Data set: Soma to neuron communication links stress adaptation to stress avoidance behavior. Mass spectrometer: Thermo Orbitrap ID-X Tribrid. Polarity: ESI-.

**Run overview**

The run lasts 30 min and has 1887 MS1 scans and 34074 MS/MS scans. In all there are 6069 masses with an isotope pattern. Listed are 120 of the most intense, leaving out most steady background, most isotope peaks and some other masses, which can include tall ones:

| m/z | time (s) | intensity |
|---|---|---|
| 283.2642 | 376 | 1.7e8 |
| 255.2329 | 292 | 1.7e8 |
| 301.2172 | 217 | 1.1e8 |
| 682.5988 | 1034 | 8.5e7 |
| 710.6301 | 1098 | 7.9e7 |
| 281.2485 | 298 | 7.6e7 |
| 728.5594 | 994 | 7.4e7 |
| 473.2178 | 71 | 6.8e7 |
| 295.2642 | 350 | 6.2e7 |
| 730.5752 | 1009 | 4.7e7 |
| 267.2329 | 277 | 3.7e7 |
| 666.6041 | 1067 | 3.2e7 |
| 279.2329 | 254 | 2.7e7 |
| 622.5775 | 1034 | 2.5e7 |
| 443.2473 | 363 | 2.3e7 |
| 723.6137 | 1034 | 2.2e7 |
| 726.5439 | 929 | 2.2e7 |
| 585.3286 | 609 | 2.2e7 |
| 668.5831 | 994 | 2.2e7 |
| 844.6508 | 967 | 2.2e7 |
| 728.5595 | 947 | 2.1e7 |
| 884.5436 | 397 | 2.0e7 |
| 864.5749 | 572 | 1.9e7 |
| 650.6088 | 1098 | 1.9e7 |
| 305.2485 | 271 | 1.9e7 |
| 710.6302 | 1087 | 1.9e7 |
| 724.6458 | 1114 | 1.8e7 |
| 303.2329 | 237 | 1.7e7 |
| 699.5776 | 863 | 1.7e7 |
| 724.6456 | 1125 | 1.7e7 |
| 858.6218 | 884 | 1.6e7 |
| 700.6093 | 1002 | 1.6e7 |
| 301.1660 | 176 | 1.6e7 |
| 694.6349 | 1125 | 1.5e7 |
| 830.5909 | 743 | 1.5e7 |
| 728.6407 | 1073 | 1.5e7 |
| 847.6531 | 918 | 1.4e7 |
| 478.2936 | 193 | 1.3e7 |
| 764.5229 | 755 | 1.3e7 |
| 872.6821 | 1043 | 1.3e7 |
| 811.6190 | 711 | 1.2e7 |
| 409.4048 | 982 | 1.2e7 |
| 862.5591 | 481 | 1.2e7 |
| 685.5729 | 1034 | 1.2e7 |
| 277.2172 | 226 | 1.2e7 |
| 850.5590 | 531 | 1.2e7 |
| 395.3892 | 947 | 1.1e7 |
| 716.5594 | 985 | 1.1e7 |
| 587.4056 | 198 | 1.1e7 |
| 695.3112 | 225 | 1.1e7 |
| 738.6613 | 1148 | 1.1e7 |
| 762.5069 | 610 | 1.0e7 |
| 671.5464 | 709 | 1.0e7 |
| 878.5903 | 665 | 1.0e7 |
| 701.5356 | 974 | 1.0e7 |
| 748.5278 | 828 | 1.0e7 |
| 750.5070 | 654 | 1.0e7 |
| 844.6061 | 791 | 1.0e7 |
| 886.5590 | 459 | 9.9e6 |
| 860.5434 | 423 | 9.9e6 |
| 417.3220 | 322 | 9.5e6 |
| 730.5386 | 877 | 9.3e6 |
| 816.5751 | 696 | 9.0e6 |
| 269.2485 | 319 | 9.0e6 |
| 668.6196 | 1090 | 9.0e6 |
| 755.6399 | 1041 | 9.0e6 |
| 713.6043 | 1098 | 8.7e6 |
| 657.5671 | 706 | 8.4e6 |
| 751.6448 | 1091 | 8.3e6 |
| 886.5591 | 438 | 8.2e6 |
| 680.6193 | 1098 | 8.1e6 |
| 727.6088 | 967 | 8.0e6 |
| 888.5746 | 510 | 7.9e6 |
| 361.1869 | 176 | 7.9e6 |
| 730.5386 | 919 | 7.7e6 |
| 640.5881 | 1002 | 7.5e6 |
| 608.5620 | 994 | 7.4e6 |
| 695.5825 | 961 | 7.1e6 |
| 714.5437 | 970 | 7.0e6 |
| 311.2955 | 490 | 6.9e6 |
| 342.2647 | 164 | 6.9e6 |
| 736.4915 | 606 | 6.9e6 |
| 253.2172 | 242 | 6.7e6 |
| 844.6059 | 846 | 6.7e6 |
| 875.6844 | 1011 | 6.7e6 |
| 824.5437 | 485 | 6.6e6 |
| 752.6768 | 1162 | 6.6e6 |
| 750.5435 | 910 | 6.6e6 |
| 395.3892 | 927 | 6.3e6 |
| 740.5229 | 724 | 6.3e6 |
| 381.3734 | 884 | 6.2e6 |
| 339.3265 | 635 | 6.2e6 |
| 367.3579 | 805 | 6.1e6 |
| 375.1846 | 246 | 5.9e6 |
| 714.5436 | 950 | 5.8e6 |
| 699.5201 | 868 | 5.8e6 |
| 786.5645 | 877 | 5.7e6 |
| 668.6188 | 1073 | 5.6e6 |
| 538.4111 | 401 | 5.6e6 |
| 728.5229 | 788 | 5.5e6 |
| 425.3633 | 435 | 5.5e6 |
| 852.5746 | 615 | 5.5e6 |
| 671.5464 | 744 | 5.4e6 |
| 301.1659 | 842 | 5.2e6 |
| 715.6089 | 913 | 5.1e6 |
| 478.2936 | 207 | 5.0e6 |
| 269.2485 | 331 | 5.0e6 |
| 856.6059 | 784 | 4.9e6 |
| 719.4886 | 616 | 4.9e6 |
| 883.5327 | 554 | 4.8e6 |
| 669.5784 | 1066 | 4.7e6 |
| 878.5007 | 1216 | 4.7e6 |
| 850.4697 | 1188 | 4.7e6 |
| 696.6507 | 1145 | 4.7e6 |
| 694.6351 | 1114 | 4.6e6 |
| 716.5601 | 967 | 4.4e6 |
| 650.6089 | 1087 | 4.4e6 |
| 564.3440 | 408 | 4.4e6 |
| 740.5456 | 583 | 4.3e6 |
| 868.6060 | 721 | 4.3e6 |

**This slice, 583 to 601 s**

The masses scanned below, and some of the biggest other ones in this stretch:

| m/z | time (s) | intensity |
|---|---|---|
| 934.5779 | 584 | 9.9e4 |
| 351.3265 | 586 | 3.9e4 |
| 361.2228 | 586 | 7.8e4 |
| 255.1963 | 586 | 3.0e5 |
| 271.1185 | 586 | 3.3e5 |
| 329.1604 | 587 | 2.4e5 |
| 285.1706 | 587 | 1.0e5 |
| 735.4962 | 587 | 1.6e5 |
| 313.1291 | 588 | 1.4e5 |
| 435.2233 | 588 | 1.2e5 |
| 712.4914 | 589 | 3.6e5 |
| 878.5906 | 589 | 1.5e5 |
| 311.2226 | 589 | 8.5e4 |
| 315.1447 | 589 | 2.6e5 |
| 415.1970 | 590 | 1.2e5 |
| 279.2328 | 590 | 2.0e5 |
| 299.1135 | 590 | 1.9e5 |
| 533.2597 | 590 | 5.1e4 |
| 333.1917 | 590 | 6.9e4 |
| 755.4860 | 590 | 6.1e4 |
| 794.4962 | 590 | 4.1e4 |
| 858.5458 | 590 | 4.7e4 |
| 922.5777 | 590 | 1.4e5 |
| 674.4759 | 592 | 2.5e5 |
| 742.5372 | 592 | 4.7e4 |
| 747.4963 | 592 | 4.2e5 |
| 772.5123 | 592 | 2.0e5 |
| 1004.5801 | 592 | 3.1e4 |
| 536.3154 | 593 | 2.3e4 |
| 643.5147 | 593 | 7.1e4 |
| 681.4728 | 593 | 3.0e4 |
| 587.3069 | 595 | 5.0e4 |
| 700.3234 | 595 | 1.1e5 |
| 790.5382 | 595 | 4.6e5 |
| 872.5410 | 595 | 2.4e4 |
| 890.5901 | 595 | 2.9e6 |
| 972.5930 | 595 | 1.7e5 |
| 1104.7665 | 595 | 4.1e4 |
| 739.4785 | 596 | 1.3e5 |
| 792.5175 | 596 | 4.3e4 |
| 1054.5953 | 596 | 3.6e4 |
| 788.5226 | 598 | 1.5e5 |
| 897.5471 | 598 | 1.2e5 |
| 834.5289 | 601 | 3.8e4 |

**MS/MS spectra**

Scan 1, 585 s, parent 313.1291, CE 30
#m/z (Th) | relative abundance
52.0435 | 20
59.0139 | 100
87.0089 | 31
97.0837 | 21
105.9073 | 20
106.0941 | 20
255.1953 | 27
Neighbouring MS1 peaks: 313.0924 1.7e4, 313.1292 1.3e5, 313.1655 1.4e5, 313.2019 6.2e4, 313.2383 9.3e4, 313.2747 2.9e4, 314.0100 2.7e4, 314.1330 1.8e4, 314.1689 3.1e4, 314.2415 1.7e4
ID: Ion formula probably C15H21O7-. A better scan would help confirm this. The spectrum may be mixed.
Peaks: m/z 87.0089 C3H3O3- | m/z 59.0139 C2H3O2-

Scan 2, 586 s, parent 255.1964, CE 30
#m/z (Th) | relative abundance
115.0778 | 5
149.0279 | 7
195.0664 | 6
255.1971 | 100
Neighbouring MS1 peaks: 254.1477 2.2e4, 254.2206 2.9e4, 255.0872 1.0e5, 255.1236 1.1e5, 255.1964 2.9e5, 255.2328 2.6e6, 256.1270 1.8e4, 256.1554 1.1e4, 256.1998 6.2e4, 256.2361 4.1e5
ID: Composition C15H27O3-; not identified further. A better scan would help confirm this. The spectrum may be mixed.

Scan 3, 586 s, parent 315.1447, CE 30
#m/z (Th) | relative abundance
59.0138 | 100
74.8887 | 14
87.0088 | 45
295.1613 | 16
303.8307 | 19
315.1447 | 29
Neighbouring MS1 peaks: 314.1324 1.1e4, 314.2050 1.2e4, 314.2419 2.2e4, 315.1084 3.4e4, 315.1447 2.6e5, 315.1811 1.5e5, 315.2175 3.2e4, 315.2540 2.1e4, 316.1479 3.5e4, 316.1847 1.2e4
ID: Ion formula probably C15H23O7-.
Peaks: m/z 315.1447 C15H23O7- precursor | m/z 87.0088 C3H3O3- | m/z 59.0138 C2H3O2-

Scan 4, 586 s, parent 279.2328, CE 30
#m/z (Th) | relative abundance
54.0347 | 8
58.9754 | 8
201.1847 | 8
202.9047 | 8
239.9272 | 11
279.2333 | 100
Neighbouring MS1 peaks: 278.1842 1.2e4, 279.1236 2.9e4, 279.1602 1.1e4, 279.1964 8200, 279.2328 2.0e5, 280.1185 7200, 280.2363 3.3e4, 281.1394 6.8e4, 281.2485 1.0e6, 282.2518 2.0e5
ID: Ion formula probably C18H31O2-. A better scan would help confirm this.

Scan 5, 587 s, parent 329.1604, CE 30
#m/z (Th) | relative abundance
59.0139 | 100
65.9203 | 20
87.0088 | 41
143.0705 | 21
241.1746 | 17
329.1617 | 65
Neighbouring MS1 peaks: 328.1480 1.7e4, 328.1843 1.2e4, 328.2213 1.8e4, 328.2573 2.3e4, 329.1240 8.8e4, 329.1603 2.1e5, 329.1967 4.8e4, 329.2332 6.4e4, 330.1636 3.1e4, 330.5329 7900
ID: Ion formula probably C16H25O7-. A better scan would help confirm this.
Peaks: m/z 329.1617 C16H25O7- precursor | m/z 143.0705 C7H11O3- loss of C9H14O4 | m/z 87.0088 C3H3O3- | m/z 59.0139 C2H3O2-

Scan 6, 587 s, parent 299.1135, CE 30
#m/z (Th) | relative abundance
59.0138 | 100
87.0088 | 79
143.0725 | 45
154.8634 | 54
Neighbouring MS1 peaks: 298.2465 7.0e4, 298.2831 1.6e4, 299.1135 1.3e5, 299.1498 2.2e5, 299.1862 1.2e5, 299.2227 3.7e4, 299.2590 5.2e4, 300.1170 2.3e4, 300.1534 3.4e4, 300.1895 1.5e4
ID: Ion formula probably C14H19O7-. The spectrum may be mixed.
Peaks: m/z 87.0088 C3H3O3- | m/z 59.0138 C2H3O2-

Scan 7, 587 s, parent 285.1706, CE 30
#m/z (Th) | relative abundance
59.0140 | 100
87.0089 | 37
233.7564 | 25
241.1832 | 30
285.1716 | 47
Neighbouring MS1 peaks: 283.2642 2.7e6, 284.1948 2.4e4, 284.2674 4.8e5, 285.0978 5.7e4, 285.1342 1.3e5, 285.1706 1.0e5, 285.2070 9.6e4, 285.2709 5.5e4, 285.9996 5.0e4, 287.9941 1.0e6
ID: Ion formula probably C15H25O5-. The spectrum may be mixed.
Peaks: m/z 285.1716 C15H25O5- precursor | m/z 87.0089 C3H3O3- loss of C12H22O2 | m/z 59.0140 C2H3O2-

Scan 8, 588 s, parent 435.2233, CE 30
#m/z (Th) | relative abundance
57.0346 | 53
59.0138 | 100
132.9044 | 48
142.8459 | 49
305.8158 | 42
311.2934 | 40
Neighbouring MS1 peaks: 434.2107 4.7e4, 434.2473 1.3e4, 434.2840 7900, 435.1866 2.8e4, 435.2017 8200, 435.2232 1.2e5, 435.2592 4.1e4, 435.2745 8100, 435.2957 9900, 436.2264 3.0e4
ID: Composition C20H35O10-; not identified further. A better scan would help confirm this. Some main peaks are unassigned, so the spectrum may be mixed.

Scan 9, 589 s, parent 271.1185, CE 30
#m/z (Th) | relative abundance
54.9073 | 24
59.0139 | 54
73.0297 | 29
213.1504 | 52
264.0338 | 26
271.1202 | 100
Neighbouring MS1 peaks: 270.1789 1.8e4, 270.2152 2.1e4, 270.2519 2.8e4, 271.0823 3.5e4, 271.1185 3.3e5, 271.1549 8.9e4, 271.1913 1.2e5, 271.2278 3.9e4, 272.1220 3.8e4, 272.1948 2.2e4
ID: Ion formula probably C13H19O6-.

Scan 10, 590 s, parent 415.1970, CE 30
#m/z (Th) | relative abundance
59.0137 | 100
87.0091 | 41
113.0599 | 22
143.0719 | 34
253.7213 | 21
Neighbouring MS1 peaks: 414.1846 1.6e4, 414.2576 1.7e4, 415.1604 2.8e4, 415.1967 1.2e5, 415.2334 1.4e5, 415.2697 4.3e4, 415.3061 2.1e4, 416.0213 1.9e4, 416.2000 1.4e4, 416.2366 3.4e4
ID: Ion formula probably C20H31O9-. The spectrum may be mixed.
Peaks: m/z 143.0719 C7H11O3- | m/z 113.0599 C6H9O2- | m/z 87.0091 C3H3O3- | m/z 59.0137 C2H3O2-

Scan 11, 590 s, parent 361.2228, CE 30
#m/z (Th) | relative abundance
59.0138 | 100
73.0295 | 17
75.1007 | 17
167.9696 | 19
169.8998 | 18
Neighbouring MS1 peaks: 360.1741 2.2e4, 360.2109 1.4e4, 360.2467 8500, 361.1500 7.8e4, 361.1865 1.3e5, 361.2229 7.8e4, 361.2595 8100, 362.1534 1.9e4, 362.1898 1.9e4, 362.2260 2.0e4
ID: Ion formula probably C18H33O7-. The spectrum may be mixed.
Peaks: m/z 73.0295 C3H5O2- | m/z 59.0138 C2H3O2-

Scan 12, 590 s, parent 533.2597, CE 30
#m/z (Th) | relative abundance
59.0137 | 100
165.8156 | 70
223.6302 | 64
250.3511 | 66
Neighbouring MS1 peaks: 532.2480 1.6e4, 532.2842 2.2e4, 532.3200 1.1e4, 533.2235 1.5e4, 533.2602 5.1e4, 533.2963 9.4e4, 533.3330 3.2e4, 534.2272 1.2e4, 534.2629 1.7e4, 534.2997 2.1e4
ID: Ion formula probably C25H41O12-. Another ion of the same compound would help confirm this. Some main peaks are unassigned, so the spectrum may be mixed. The spectrum may be mixed.

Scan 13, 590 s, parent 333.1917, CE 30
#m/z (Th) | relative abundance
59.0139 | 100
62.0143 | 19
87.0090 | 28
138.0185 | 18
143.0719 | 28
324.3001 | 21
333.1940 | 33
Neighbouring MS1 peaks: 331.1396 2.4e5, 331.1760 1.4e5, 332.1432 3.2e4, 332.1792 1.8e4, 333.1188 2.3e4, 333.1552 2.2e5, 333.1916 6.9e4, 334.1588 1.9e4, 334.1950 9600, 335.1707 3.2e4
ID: Ion formula probably C16H29O7-. A better scan would help confirm this. The spectrum may be mixed.
Peaks: m/z 333.1940 C16H29O7- precursor | m/z 143.0719 C7H11O3- loss of C9H18O4 | m/z 87.0090 C3H3O3- | m/z 59.0139 C2H3O2-

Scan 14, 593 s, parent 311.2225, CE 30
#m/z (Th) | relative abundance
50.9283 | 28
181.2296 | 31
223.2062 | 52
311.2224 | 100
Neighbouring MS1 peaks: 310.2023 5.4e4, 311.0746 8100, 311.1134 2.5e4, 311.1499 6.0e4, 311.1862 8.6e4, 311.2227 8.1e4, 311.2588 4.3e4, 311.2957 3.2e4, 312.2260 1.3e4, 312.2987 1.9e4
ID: Ion formula probably C18H31O4-. The spectrum may be mixed.

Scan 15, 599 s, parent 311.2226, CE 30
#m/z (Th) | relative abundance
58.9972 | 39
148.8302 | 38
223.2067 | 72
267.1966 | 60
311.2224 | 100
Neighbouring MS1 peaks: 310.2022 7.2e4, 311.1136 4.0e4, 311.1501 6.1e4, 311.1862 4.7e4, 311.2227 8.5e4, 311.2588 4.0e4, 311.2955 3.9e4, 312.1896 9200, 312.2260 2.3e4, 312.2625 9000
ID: Composition C18H31O4-; not identified further.
Peaks: m/z 311.2224 C18H31O4- precursor | m/z 267.1966 C16H27O3- loss of C2H4O | m/z 223.2067 C15H27O- loss of C3H4O3

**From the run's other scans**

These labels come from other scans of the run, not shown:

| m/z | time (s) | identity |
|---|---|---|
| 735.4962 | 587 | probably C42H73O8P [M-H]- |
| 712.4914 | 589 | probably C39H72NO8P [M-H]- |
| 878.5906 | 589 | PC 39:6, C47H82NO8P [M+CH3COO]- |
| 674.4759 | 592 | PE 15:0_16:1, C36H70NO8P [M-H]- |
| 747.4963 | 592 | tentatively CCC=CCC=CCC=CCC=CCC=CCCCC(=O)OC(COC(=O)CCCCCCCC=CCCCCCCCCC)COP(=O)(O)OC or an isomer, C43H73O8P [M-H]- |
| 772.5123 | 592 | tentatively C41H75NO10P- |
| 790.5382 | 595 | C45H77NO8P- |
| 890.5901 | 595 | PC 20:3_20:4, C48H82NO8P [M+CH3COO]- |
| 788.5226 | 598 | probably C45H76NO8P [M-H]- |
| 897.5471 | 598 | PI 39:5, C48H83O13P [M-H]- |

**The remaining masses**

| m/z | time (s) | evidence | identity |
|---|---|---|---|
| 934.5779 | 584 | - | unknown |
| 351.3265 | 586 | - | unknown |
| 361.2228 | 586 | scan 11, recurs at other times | tentatively C18H33O7- (the spectrum may be mixed) (perhaps background, or a peak's tail) |
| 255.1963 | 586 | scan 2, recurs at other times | probably C15H27O3- (the spectrum may be mixed) (perhaps background, or a peak's tail) |
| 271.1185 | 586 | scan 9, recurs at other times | tentatively C13H19O6- (perhaps background, or a peak's tail) |
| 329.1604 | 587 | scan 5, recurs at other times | tentatively C16H25O7- (perhaps background, or a peak's tail) |
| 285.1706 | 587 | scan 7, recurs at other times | tentatively C15H25O5- (the spectrum may be mixed) (perhaps background, or a peak's tail) |
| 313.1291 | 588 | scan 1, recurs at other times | tentatively C15H21O7- (the spectrum may be mixed) (perhaps background, or a peak's tail) |
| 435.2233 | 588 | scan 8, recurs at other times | probably C20H35O10- (the spectrum may be mixed) (perhaps background, or a peak's tail) |
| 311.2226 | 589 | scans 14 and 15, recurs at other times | tentatively C18H31O4- (the spectrum may be mixed) (perhaps background, or a peak's tail) |
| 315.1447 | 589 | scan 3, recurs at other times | tentatively C15H23O7- (perhaps background, or a peak's tail) |
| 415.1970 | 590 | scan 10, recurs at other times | tentatively C20H31O9- (the spectrum may be mixed) (perhaps background, or a peak's tail) |
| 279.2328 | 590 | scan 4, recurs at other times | tentatively C18H31O2- (perhaps background, or a peak's tail) |
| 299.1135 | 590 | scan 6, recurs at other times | tentatively C14H19O7- (the spectrum may be mixed) (perhaps background, or a peak's tail) |
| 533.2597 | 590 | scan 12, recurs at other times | tentatively C25H41O12- (the spectrum may be mixed) (perhaps background, or a peak's tail) |
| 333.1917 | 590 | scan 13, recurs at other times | tentatively C16H29O7- (the spectrum may be mixed) (perhaps background, or a peak's tail) |
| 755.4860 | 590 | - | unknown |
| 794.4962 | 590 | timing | probably [M-H+CH3COONa]- of the molecule that gives 712.4914 (C39H72NO8P) |
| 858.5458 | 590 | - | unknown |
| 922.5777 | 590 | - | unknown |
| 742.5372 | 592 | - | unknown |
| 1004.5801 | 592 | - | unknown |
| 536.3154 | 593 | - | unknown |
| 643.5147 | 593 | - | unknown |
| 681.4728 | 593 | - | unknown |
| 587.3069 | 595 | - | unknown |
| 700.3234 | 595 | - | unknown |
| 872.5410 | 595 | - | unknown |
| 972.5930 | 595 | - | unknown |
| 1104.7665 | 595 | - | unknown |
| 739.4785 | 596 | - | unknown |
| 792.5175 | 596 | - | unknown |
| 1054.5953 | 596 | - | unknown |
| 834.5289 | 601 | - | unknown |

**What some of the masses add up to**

- At 589 s, 2 masses probably come from one molecule, C39H72NO8P: 712.4914 [M-H]- and 794.4962 [M-H+CH3COONa]-.